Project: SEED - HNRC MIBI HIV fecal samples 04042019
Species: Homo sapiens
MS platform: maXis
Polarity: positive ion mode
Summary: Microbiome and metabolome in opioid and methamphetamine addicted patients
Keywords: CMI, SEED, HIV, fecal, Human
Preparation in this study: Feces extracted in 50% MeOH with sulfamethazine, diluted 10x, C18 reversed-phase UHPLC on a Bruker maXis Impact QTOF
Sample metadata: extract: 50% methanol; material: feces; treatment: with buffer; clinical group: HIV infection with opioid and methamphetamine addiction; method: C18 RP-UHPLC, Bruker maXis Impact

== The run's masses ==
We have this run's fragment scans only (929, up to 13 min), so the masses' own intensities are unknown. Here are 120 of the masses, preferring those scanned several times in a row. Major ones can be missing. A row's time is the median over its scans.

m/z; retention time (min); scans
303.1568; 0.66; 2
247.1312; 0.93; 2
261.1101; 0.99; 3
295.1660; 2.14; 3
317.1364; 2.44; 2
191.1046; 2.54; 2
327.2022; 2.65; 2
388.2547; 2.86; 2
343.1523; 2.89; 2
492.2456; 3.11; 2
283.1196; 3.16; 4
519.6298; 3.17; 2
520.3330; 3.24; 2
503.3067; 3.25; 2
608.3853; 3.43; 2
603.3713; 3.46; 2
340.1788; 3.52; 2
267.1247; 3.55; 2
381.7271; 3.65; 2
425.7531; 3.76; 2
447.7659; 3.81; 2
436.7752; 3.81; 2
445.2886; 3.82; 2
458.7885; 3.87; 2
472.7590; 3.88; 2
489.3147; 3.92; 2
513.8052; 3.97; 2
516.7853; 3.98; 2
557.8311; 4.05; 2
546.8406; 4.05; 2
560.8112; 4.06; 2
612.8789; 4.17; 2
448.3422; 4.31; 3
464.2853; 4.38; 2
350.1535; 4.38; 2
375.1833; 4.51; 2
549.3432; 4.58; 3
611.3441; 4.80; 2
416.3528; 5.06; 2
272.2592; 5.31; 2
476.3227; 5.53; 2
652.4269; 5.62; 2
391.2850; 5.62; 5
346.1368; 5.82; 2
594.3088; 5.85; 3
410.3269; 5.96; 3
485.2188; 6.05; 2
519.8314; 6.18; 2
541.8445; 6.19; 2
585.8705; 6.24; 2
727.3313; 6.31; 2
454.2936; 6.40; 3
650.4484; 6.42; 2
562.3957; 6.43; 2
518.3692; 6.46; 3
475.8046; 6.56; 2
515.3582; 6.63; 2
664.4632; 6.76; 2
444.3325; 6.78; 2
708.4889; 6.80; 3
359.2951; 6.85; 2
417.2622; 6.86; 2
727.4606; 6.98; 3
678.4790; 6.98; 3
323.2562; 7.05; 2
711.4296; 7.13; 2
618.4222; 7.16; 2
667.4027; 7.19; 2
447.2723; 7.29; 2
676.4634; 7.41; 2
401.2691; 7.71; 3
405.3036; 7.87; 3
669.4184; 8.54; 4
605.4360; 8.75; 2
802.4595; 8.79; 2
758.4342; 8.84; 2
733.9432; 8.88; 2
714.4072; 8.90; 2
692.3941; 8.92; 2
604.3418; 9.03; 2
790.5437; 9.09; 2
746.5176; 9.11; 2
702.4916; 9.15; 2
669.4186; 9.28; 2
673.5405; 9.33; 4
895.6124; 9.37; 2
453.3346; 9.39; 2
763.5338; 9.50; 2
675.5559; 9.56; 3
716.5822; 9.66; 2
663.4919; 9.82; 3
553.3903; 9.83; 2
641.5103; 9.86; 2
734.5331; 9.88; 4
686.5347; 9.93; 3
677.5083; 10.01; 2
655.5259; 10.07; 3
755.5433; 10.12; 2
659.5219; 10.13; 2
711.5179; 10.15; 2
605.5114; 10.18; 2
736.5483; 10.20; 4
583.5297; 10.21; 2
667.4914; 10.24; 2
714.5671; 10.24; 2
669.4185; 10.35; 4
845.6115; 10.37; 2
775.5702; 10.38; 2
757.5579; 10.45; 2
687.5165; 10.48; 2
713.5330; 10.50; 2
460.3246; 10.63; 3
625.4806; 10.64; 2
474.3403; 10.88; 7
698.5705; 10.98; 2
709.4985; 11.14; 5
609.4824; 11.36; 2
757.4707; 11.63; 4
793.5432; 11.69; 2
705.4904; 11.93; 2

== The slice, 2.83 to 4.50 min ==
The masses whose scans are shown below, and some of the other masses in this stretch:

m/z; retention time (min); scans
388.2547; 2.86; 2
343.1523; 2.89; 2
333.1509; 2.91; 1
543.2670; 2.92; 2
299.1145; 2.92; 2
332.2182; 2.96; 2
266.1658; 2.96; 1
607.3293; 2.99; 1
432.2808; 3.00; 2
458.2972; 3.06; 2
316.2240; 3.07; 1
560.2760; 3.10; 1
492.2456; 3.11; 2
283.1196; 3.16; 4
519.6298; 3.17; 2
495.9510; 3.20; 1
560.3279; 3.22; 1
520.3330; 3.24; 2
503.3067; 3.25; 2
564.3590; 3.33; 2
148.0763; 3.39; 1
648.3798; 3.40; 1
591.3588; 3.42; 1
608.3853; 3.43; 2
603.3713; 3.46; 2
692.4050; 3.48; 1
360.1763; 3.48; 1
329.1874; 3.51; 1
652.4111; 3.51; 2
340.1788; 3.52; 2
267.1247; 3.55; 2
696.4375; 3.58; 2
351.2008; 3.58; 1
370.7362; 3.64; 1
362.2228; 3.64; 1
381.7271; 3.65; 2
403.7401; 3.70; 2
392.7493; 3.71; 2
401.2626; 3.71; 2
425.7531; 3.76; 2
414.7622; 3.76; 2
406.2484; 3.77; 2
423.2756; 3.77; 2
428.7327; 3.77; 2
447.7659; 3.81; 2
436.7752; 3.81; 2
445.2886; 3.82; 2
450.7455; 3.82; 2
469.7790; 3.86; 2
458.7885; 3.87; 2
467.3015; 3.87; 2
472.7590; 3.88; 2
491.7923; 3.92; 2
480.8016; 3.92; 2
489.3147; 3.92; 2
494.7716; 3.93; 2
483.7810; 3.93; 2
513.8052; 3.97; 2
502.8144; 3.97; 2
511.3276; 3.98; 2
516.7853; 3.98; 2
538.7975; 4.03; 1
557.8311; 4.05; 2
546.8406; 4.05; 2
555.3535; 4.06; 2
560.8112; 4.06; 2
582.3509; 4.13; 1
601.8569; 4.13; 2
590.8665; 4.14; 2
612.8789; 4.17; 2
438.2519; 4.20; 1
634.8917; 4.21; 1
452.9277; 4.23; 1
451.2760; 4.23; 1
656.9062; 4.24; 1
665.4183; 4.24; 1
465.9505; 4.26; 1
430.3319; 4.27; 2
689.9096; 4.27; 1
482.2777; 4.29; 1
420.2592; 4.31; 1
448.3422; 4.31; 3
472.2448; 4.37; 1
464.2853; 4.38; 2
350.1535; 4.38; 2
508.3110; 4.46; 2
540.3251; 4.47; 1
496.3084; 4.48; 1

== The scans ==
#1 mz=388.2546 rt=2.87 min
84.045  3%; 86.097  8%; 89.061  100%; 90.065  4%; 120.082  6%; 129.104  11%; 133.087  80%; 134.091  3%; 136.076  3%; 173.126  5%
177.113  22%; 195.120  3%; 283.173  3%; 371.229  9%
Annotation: [M+NH4]+ of C16H34O9, probably Octaethylene glycol, OCCOCCOCCOCCOCCOCCOCCOCCO. Estimated probability 0.88.
Peak formulas, by exact mass:
m/z 89.061 C4H9O2+ (piece *CCOCCO)
m/z 177.113 C8H17O4+ (piece *CCOCCOCCOCCO)
m/z 371.229 C16H35O9+
Candidates for C16H34O9 [M+NH4]+, with the chance of each:
Octaethylene glycol, OCCOCCOCCOCCOCCOCCOCCOCCO, p=0.88
something else, p=0.12

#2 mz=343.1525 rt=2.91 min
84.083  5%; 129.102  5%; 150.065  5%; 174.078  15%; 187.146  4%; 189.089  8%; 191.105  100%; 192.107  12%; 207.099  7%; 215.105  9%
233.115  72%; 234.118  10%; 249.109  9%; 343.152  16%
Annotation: Ion C16H19N6O3+, likely [M+H]+ of C16H18N6O3; structure open. Estimated probability 0.81.
Peak formulas, by exact mass:
m/z 174.078 C8H8N5+
m/z 189.089 C8H9N6+
m/z 191.105 C8H11N6+
m/z 207.099 C8H11N6O+
m/z 215.105 C10H11N6+
m/z 233.115 C10H13N6O+
m/z 343.152 C16H19N6O3+ (precursor)
Candidates for C16H18N6O3 [M+H]+, with the chance of each:
CC(=O)Nc1nc(NC2CC2)c2ncn(C3C=CC(C(=O)O)C3)c2n1 (in silico), p=0.18
something else, p=0.82

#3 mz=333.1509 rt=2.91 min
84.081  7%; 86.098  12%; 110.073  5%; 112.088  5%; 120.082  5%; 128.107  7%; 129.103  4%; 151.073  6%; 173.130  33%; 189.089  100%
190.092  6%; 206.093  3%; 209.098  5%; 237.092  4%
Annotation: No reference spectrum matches. No formula scored well. Fragments with one fitting formula: 120.082 C8H10N+, 84.081 C5H10N+.

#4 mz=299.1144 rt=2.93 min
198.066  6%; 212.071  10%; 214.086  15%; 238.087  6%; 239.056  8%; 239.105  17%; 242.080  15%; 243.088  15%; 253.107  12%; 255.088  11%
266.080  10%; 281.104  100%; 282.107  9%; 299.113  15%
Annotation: Ion C15H15N4O3+, likely [M+H]+ of C15H14N4O3; structure open. Estimated probability 0.93.
Peak formulas, by exact mass:
m/z 198.066 C11H8N3O+
m/z 214.086 C11H10N4O+•
m/z 239.056 C12H7N4O2+
m/z 239.105 C14H13N3O+•
m/z 242.080 C12H10N4O2+•
m/z 243.088 C12H11N4O2+
m/z 255.088 C13H11N4O2+
m/z 266.080 C14H10N4O2+•
m/z 281.104 C15H13N4O2+
m/z 299.113 C15H15N4O3+ (precursor)
Candidates for C15H14N4O3 [M+H]+, with the chance of each:
Cc1ccnc2c1NC(=O)c1cc(O)cnc1N2C1CC1O (in silico), p=0.07
Cc1c(O)cnc2c1NC(=O)c1cccnc1N2C1CC1O (in silico), p=0.05
something else, p=0.88

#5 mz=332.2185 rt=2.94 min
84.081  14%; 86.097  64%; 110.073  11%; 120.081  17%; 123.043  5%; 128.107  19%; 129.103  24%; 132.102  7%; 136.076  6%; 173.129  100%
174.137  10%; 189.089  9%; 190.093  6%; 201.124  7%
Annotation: Ion C15H30N3O5+, likely [M+H]+ of C15H29N3O5; structure open. Estimated probability 0.92.
Peak formulas, by exact mass:
m/z 84.081 C5H10N+
m/z 86.097 C5H12N+
m/z 120.081 C8H10N+
m/z 128.107 C7H14NO+
m/z 129.103 C6H13N2O+
m/z 132.102 C6H14NO2+
m/z 136.076 C8H10NO+
m/z 173.129 C8H17N2O2+
m/z 189.089 C7H13N2O4+
m/z 201.124 C9H17N2O3+
Candidates for C15H29N3O5 [M+H]+, with the chance of each:
Ser-Ile-Ile, CCC(C)C(NC(=O)C(NC(=O)C(N)CO)C(C)CC)C(=O)O, p=0.16
Ser-Ile-Leu, CCC(C)C(NC(=O)C(N)CO)C(=O)NC(CC(C)C)C(=O)O, p=0.10
Ser-Leu-Leu, CC(C)CC(NC(=O)C(CC(C)C)NC(=O)C(N)CO)C(=O)O, p=0.04
Ser-Leu-Ile, CCC(C)C(NC(=O)C(CC(C)C)NC(=O)C(N)CO)C(=O)O, p=0.04
something else, p=0.66

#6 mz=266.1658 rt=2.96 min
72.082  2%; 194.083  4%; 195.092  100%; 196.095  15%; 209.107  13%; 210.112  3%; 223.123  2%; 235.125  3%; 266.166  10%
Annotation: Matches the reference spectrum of Mirtazapine. Formula C17H19N3, ion [M+H]+, structure CN1CCN2c3ncccc3Cc3ccccc3C2C1.
Peak formulas, by exact mass:
m/z 195.092 C13H11N2+
m/z 223.123 C15H15N2+
m/z 235.125 C16H15N2+
m/z 266.166 C17H20N3+ (precursor)

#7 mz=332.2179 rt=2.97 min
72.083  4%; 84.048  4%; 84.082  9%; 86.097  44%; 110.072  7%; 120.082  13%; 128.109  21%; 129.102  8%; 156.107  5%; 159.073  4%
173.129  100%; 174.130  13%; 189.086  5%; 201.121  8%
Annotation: Ion C15H30N3O5+, likely [M+H]+ of C15H29N3O5; structure open. Estimated probability 0.94. Likely class: Carboxylic acids and derivatives.
Peak formulas, by exact mass:
m/z 84.082 C5H10N+
m/z 86.097 C5H12N+
m/z 110.072 C5H8N3+
m/z 120.082 C8H10N+
m/z 129.102 C6H13N2O+
m/z 173.129 C8H17N2O2+
Candidates for C15H29N3O5 [M+H]+, with the chance of each:
Ser-Ile-Ile, CCC(C)C(NC(=O)C(NC(=O)C(N)CO)C(C)CC)C(=O)O, p=0.16
Ser-Ile-Leu, CCC(C)C(NC(=O)C(N)CO)C(=O)NC(CC(C)C)C(=O)O, p=0.10
Ser-Leu-Leu, CC(C)CC(NC(=O)C(CC(C)C)NC(=O)C(N)CO)C(=O)O, p=0.04
Ser-Leu-Ile, CCC(C)C(NC(=O)C(CC(C)C)NC(=O)C(N)CO)C(=O)O, p=0.04
something else, p=0.66

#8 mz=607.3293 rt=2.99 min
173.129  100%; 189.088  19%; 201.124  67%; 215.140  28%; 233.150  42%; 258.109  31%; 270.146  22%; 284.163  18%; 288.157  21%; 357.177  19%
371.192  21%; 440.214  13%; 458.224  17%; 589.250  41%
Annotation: Ion C25H47N6O11+, likely [M+H]+ of C25H46N6O11; structure open. Estimated probability 0.99. Likely class: Carboxylic acids and derivatives.
Peak formulas, by exact mass:
m/z 173.129 C8H17N2O2+
m/z 189.088 C7H13N2O4+
m/z 201.124 C9H17N2O3+
m/z 215.140 C10H19N2O3+
m/z 233.150 C10H21N2O4+
m/z 270.146 C12H20N3O4+
m/z 284.163 C13H22N3O4+
m/z 288.157 C12H22N3O5+
m/z 440.214 C18H34NO11+

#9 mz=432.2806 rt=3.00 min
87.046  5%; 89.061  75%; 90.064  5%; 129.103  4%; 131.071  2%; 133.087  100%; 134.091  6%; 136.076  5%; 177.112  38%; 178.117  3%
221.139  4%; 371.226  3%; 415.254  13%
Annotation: [M+NH4]+ of C18H38O10, probably Nonaethylene glycol, OCCOCCOCCOCCOCCOCCOCCOCCOCCO. Estimated probability 0.87.
Peak formulas, by exact mass:
m/z 89.061 C4H9O2+ (piece *CCOCCO)
m/z 177.112 C8H17O4+ (piece *CCOCCOCCOCCO)
m/z 221.139 C10H21O5+ (piece *CCOCCOCCOCCOCCO)
m/z 415.254 C18H39O10+
Candidates for C18H38O10 [M+NH4]+, with the chance of each:
Nonaethylene glycol, OCCOCCOCCOCCOCCOCCOCCOCCOCCO, p=0.87
something else, p=0.13

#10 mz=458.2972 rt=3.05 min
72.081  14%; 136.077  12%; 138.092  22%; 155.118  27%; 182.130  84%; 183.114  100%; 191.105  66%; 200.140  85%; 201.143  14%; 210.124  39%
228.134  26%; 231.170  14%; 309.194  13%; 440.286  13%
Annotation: Ion C21H40N5O6+, likely [M+H]+ of C21H39N5O6; structure open. Estimated probability 0.97.
Peak formulas, by exact mass:
m/z 72.081 C4H10N+
m/z 136.077 C8H10NO+
m/z 138.092 C8H12NO+
m/z 155.118 C8H15N2O+
m/z 182.130 C9H16N3O+
m/z 183.114 C9H15N2O2+
m/z 191.105 C10H13N3O+•
m/z 200.140 C9H18N3O2+
m/z 210.124 C10H16N3O2+
m/z 309.194 C15H25N4O3+
Candidates for C21H39N5O6 [M+H]+, with the chance of each:
CC(C)CC(NC(=O)C(NC(=O)C(NC(=O)C(N)CCC(N)=O)C(C)C)C(C)C)C(=O)O (in silico), p=0.11
CCC(C)C(NC(=O)C(NC(=O)C(NC(=O)C(N)CCC(N)=O)C(C)C)C(C)C)C(=O)O (in silico), p=0.07
something else, p=0.82

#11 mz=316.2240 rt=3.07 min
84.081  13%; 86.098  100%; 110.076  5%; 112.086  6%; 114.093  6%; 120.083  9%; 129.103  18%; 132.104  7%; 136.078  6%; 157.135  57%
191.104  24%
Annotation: Ion C15H30N3O4+, likely [M+H]+ of C15H29N3O4; structure open. Estimated probability 0.94.
Peak formulas, by exact mass:
m/z 84.081 C5H10N+
m/z 86.098 C5H12N+
m/z 114.093 C6H12NO+
m/z 129.103 C6H13N2O+
m/z 157.135 C8H17N2O+
m/z 191.104 C7H15N2O4+
Candidates for C15H29N3O4 [M+H]+, with the chance of each:
Ala-Ile-Ile, CCC(C)C(NC(=O)C(NC(=O)C(C)N)C(C)CC)C(=O)O, p=0.08
Ala-Ile-Leu, CCC(C)C(NC(=O)C(C)N)C(=O)NC(CC(C)C)C(=O)O, p=0.06
Ala-Leu-Ile, CCC(C)C(NC(=O)C(CC(C)C)NC(=O)C(C)N)C(=O)O, p=0.05
Ala-Leu-Leu, CC(C)CC(NC(=O)C(CC(C)C)NC(=O)C(C)N)C(=O)O, p=0.03
something else, p=0.78

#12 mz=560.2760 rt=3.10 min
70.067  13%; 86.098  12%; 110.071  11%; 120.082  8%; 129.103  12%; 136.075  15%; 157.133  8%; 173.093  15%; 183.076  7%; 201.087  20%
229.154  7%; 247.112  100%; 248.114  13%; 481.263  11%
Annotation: Ion C24H42N5O8S+, likely [M+H]+ of C24H41N5O8S; structure open. Estimated probability 0.89.
Peak formulas, by exact mass:
m/z 86.098 C5H12N+
m/z 110.071 C5H8N3+
m/z 120.082 C8H10N+
m/z 129.103 C6H13N2O+
m/z 173.093 C7H13N2O3+
m/z 201.087 C8H13N2O4+
Candidates for C24H41N5O8S [M+H]+, with the chance of each:
CCC(C)C(NC(=O)C(C)NC(=O)C(N)CCC(=O)O)C(=O)N1CCCC1C(=O)NC(CCSC)C(=O)O, p=0.18
CSCCC(NC(=O)C1CCCN1C(=O)C(CC(C)C)NC(=O)C(CCC(=O)O)NC(=O)C(C)N)C(=O)O (in silico), p=0.05
CCC(C)C(NC(=O)C(CCC(=O)O)NC(=O)C(C)N)C(=O)N1CCCC1C(=O)NC(CCSC)C(=O)O (in silico), p=0.03
something else, p=0.74

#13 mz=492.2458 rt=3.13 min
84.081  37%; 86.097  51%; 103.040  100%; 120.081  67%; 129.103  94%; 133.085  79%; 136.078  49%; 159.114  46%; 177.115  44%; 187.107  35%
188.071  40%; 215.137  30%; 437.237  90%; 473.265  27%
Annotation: Ion C23H34N5O7+, likely [M+H]+ of C23H33N5O7; structure open. This scan alone may not settle the call. Estimated probability 0.93.
Peak formulas, by exact mass:
m/z 84.081 C5H10N+
m/z 86.097 C5H12N+
m/z 103.040 C4H7O3+
m/z 120.081 C8H10N+
m/z 129.103 C6H13N2O+
m/z 159.114 C7H15N2O2+
m/z 177.115 C9H13N4+
m/z 188.071 C11H10NO2+
Candidates for C23H33N5O7 [M+H]+, with the chance of each:
CC(C)C(NC(=O)C(N)CO)C(=O)NC(C(=O)NC(Cc1c[nH]c2ccccc12)C(=O)O)C(C)O (in silico), p=0.19
something else, p=0.81

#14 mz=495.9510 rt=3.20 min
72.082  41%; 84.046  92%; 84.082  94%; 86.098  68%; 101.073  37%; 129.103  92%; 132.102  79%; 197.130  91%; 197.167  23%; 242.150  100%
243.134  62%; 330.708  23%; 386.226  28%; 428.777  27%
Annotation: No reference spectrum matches. No formula scored well. Fragments with one fitting formula: 86.098 C5H12N+, 84.046 C4H6NO+.

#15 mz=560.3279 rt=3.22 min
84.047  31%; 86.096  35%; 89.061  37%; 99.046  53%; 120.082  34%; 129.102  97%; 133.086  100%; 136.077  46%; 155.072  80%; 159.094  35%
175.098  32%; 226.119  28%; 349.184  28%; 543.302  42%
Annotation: Ion formula C24H50NO13+; adduct and structure open. This scan alone may not settle the call.

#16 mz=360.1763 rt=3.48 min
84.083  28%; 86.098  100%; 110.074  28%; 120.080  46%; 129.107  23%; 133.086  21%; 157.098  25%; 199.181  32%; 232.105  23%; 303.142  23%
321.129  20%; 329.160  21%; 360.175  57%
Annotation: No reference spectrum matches. No formula scored well. Neutral losses: C8H13NO5 to 157.098. Fragments with one fitting formula: 86.098 C5H12N+.

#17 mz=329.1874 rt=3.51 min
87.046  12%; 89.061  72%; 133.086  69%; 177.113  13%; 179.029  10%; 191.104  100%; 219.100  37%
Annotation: Tentative composition C19H25N2O3+. This scan alone may not settle the call.

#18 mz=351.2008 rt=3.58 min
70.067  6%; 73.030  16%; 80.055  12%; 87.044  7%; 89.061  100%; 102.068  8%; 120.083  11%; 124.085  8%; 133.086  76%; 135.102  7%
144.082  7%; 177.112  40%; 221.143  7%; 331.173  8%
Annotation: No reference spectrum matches. Formula candidates: C16H31O8+ 0.31. Fragments with one fitting formula: 144.082 C10H10N+, 135.102 C6H15O3+, 89.061 C4H9O2+, 87.044 C4H7O2+, 73.030 C3H5O2+.

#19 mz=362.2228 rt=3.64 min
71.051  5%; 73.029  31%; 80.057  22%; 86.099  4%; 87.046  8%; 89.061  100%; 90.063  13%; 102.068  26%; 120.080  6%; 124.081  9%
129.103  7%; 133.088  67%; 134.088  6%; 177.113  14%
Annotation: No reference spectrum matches. No formula scored well. Fragments with one fitting formula: 129.103 C6H13N2O+, 89.061 C4H9O2+, 73.029 C3H5O2+.

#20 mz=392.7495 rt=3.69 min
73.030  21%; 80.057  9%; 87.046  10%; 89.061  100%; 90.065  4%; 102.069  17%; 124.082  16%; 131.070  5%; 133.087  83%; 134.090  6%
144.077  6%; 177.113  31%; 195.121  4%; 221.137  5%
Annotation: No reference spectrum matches. No formula scored well. Fragments with one fitting formula: 144.077 C5H10N3O2+, 89.061 C4H9O2+, 73.030 C3H5O2+.

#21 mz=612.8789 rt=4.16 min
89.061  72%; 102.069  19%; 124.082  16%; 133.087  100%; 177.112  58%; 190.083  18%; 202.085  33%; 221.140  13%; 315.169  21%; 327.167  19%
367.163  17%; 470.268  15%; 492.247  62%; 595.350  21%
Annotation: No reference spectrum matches. No formula scored well. Fragments with one fitting formula: 89.061 C4H9O2+.

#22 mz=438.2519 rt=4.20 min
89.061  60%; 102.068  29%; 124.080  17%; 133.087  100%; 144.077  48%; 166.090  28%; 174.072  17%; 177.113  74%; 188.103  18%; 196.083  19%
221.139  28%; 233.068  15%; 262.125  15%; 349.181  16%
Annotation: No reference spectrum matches. No formula scored well. Fragments with one fitting formula: 144.077 C5H10N3O2+.

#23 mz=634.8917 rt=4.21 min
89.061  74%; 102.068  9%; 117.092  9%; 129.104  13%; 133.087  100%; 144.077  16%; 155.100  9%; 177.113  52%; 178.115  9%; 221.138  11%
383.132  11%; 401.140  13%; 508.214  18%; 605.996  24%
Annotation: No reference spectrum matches. No formula scored well. Fragments with one fitting formula: 129.104 C6H13N2O+, 117.092 C6H13O2+, 89.061 C4H9O2+.

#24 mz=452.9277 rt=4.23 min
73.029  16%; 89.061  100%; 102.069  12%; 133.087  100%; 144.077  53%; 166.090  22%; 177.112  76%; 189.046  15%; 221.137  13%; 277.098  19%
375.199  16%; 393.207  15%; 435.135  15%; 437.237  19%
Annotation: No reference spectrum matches. No formula scored well. Fragments with one fitting formula: 73.029 C3H5O2+.

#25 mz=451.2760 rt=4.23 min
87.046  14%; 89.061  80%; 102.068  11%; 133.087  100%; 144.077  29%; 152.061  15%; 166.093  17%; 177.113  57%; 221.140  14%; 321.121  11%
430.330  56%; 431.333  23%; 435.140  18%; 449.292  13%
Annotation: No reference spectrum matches. No formula scored well. Fragments with one fitting formula: 144.077 C5H10N3O2+, 89.061 C4H9O2+.

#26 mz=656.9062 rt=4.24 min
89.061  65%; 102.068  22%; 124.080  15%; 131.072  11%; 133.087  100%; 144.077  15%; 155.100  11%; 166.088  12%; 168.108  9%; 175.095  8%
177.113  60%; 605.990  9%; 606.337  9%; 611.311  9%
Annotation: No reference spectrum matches. No formula scored well. Fragments with one fitting formula: 144.077 C5H10N3O2+, 89.061 C4H9O2+.

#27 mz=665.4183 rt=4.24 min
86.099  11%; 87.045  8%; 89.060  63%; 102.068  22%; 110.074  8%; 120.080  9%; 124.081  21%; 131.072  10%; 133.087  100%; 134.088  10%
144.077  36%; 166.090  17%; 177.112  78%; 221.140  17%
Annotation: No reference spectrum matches. No formula scored well. Fragments with one fitting formula: 131.072 C6H11O3+, 89.060 C4H9O2+, 87.045 C4H7O2+.

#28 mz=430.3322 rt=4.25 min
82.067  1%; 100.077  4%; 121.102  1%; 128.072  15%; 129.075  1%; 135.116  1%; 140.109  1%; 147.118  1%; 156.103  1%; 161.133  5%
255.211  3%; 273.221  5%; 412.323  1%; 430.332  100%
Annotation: Ion C27H44NO3+, likely [M+H]+ of C27H43NO3; structure open. Estimated probability 0.86.
Peak formulas, by exact mass:
m/z 100.077 C5H10NO+
m/z 121.102 C9H13+
m/z 128.072 C6H10NO2+
m/z 147.118 C11H15+
m/z 156.103 C8H14NO2+
m/z 161.133 C12H17+
m/z 255.211 C19H27+
m/z 412.323 C27H42NO2+
m/z 430.332 C27H44NO3+ (precursor)

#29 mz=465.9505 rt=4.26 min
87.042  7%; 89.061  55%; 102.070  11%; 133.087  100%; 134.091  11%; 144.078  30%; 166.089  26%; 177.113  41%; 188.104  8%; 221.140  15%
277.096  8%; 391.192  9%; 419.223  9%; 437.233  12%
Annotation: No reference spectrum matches. No formula scored well. Fragments with one fitting formula: 89.061 C4H9O2+.

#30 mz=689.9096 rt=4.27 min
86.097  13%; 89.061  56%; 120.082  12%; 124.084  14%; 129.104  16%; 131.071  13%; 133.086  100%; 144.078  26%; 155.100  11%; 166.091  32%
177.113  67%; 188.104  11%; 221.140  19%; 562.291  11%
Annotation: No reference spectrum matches. No formula scored well. Fragments with one fitting formula: 120.082 C8H10N+, 89.061 C4H9O2+, 86.097 C5H12N+.

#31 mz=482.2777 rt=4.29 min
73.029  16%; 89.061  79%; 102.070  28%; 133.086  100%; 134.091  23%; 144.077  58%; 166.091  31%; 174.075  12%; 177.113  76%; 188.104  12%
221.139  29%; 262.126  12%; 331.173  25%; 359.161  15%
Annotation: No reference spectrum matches. No formula scored well. Fragments with one fitting formula: 144.077 C5H10N3O2+, 89.061 C4H9O2+, 73.029 C3H5O2+.

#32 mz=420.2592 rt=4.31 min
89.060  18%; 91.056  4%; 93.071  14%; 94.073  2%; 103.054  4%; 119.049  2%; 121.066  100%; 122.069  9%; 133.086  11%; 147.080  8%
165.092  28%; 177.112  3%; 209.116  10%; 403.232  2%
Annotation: [M+NH4]+ of C20H34O8, probably OCCOCCOCCOCCOCCOCCOCCOc1ccccc1. Estimated probability 0.78. Likely class: Phenol ethers.
Peak formulas, by exact mass:
m/z 89.060 C4H9O2+ (piece *CCOCCO)
m/z 103.054 C8H7+
m/z 121.066 C8H9O+ (piece *CCOc1ccccc1)
m/z 147.080 C10H11O+
m/z 165.092 C10H13O2+ (piece *CCOCCOc1ccccc1)
Candidates for C20H34O8 [M+NH4]+, with the chance of each:
OCCOCCOCCOCCOCCOCCOCCOc1ccccc1, p=0.78
something else, p=0.22

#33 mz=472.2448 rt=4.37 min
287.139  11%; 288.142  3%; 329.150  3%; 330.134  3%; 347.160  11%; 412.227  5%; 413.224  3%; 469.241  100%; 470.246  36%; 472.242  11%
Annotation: Ion formula C25H34N3O6+; adduct and structure open. This scan alone may not settle the call. Some main peaks are unassigned, so the spectrum may be mixed.

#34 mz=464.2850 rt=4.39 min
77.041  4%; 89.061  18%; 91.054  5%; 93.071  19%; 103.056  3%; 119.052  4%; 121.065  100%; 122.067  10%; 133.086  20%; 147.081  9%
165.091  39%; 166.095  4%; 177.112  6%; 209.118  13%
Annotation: [M+NH4]+ of C22H38O9; best candidate, uncertain: OCCOCCOCCOCCOCCOCCOCCOCCOc1ccccc1. Estimated probability 0.67.
Peak formulas, by exact mass:
m/z 89.061 C4H9O2+
m/z 91.054 C7H7+
m/z 93.071 C7H9+
m/z 121.065 C8H9O+
m/z 147.081 C10H11O+
m/z 165.091 C10H13O2+
m/z 209.118 C12H17O3+
Candidates for C22H38O9 [M+NH4]+, with the chance of each:
OCCOCCOCCOCCOCCOCCOCCOCCOc1ccccc1, p=0.67
something else, p=0.33

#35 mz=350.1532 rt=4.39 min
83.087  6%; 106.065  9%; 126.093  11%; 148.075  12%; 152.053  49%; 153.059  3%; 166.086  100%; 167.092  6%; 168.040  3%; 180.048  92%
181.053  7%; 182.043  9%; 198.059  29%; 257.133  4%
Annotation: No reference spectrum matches. No formula scored well. Fragments with one fitting formula: 126.093 C7H12NO+, 106.065 C7H8N+, 83.087 C6H11+.

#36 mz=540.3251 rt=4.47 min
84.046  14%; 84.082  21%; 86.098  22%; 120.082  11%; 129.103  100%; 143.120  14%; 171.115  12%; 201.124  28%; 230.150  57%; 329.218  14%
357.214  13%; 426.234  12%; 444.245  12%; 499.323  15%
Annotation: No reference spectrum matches. No formula scored well. Fragments with one fitting formula: 143.120 C7H15N2O+, 120.082 C8H10N+, 84.046 C4H6NO+.

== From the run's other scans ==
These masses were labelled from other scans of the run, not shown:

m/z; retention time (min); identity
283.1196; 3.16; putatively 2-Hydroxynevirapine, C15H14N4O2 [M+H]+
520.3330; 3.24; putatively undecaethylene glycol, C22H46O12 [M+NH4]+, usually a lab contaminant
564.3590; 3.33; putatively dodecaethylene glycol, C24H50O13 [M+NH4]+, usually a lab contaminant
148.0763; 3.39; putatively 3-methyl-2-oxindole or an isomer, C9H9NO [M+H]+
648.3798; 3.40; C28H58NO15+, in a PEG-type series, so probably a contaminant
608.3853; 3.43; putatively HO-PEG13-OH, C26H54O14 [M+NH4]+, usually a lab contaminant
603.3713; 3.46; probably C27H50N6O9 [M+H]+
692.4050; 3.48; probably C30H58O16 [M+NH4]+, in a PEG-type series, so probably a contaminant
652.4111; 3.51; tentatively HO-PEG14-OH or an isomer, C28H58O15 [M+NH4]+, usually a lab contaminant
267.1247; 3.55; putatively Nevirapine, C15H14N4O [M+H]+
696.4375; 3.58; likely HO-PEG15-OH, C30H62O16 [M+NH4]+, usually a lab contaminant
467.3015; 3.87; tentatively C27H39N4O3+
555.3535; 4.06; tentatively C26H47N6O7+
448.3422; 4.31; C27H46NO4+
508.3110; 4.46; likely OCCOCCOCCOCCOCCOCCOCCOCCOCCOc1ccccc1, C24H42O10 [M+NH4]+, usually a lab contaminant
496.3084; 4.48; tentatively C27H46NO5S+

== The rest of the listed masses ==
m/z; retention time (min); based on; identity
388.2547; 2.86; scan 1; likely Octaethylene glycol, C16H34O9 [M+NH4]+, usually a lab contaminant
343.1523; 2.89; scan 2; probably C16H18N6O3 [M+H]+
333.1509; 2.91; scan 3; unlabelled
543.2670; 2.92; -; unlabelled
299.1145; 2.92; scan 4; probably C15H14N4O3 [M+H]+
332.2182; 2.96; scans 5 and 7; probably C15H29N3O5 [M+H]+
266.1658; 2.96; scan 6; putatively Mirtazapine, C17H19N3 [M+H]+
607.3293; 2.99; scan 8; probably C25H46N6O11 [M+H]+
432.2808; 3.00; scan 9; likely Nonaethylene glycol, C18H38O10 [M+NH4]+, usually a lab contaminant
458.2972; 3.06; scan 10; probably C21H39N5O6 [M+H]+
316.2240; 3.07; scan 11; probably C15H29N3O4 [M+H]+
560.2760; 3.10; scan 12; probably C24H41N5O8S [M+H]+
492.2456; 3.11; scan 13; probably C23H33N5O7 [M+H]+
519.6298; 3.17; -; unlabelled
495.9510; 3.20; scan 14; unlabelled
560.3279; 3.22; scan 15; probably C24H50NO13+, in a PEG-type series, so probably a contaminant
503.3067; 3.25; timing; probably [M+H]+ of the molecule that gives 520.3330 (putatively undecaethylene glycol), usually a lab contaminant
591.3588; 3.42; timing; probably [M+H]+ of the molecule that gives 608.3853 (putatively HO-PEG13-OH), usually a lab contaminant
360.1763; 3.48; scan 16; unlabelled
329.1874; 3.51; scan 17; tentatively C19H25N2O3+
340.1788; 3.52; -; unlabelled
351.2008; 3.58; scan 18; unlabelled
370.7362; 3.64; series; probably an ethoxylated polymer, one of a series 44.026 Da apart in neutral mass
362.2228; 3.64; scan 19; unlabelled
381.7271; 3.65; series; probably an ethoxylated polymer, one of a series 44.026 Da apart in neutral mass
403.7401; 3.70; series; probably an ethoxylated polymer, one of a series 44.026 Da apart in neutral mass
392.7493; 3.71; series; probably an ethoxylated polymer, one of a series 44.026 Da apart in neutral mass
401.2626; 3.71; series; probably an ethoxylated polymer, one of a series 44.026 Da apart in neutral mass
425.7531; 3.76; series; probably an ethoxylated polymer, one of a series 44.026 Da apart in neutral mass
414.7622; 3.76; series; probably an ethoxylated polymer, one of a series 44.026 Da apart in neutral mass
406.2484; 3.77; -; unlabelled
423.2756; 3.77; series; probably an ethoxylated polymer, one of a series 44.026 Da apart in neutral mass
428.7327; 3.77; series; probably an ethoxylated polymer, one of a series 44.026 Da apart in neutral mass
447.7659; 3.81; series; probably an ethoxylated polymer, one of a series 44.026 Da apart in neutral mass
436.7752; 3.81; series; probably an ethoxylated polymer, one of a series 44.026 Da apart in neutral mass
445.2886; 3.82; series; probably an ethoxylated polymer, one of a series 44.026 Da apart in neutral mass
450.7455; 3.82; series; probably an ethoxylated polymer, one of a series 44.026 Da apart in neutral mass
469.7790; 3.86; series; probably an ethoxylated polymer, one of a series 44.026 Da apart in neutral mass
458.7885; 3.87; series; probably an ethoxylated polymer, one of a series 44.026 Da apart in neutral mass
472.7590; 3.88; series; probably an ethoxylated polymer, one of a series 44.026 Da apart in neutral mass
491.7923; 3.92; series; probably an ethoxylated polymer, one of a series 44.026 Da apart in neutral mass
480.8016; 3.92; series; probably an ethoxylated polymer, one of a series 44.026 Da apart in neutral mass
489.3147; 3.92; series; probably an ethoxylated polymer, one of a series 44.026 Da apart in neutral mass
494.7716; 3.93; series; probably an ethoxylated polymer, one of a series 44.026 Da apart in neutral mass
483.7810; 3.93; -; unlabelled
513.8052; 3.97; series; probably an ethoxylated polymer, one of a series 44.026 Da apart in neutral mass
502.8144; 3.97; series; probably an ethoxylated polymer, one of a series 44.026 Da apart in neutral mass
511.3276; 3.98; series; probably an ethoxylated polymer, one of a series 44.026 Da apart in neutral mass
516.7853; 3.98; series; probably an ethoxylated polymer, one of a series 44.026 Da apart in neutral mass
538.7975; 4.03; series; probably an ethoxylated polymer, one of a series 44.026 Da apart in neutral mass
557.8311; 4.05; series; probably an ethoxylated polymer, one of a series 44.026 Da apart in neutral mass
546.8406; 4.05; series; probably an ethoxylated polymer, one of a series 44.026 Da apart in neutral mass
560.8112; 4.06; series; probably an ethoxylated polymer, one of a series 44.026 Da apart in neutral mass
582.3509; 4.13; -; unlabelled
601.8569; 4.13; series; probably an ethoxylated polymer, one of a series 44.026 Da apart in neutral mass
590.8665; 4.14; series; probably an ethoxylated polymer, one of a series 44.026 Da apart in neutral mass
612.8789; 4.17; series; probably an ethoxylated polymer, one of a series 44.026 Da apart in neutral mass
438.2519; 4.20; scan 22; unlabelled
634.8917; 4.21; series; probably an ethoxylated polymer, one of a series 44.026 Da apart in neutral mass
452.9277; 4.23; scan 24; unlabelled
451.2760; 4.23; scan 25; unlabelled
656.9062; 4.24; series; probably an ethoxylated polymer, one of a series 44.026 Da apart in neutral mass
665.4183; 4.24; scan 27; unlabelled
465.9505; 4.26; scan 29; unlabelled
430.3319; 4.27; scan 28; probably C27H43NO3 [M+H]+
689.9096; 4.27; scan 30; unlabelled
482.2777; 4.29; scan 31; unlabelled
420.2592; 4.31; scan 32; likely OCCOCCOCCOCCOCCOCCOCCOc1ccccc1, C20H34O8 [M+NH4]+, usually a lab contaminant
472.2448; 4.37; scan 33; probably C25H34N3O6+ (the spectrum may be mixed)
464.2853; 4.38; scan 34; tentatively OCCOCCOCCOCCOCCOCCOCCOCCOc1ccccc1, C22H38O9 [M+NH4]+, usually a lab contaminant
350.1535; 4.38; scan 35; unlabelled
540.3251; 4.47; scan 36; unlabelled

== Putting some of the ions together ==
- At 3.24 min, 2 masses probably come from one molecule, putatively undecaethylene glycol (C22H46O12), usually a lab contaminant: 520.3330 [M+NH4]+ and 503.3067 [M+H]+.
- At 3.43 min, 2 masses probably come from one molecule, putatively HO-PEG13-OH (C26H54O14), usually a lab contaminant: 608.3853 [M+NH4]+ and 591.3588 [M+H]+.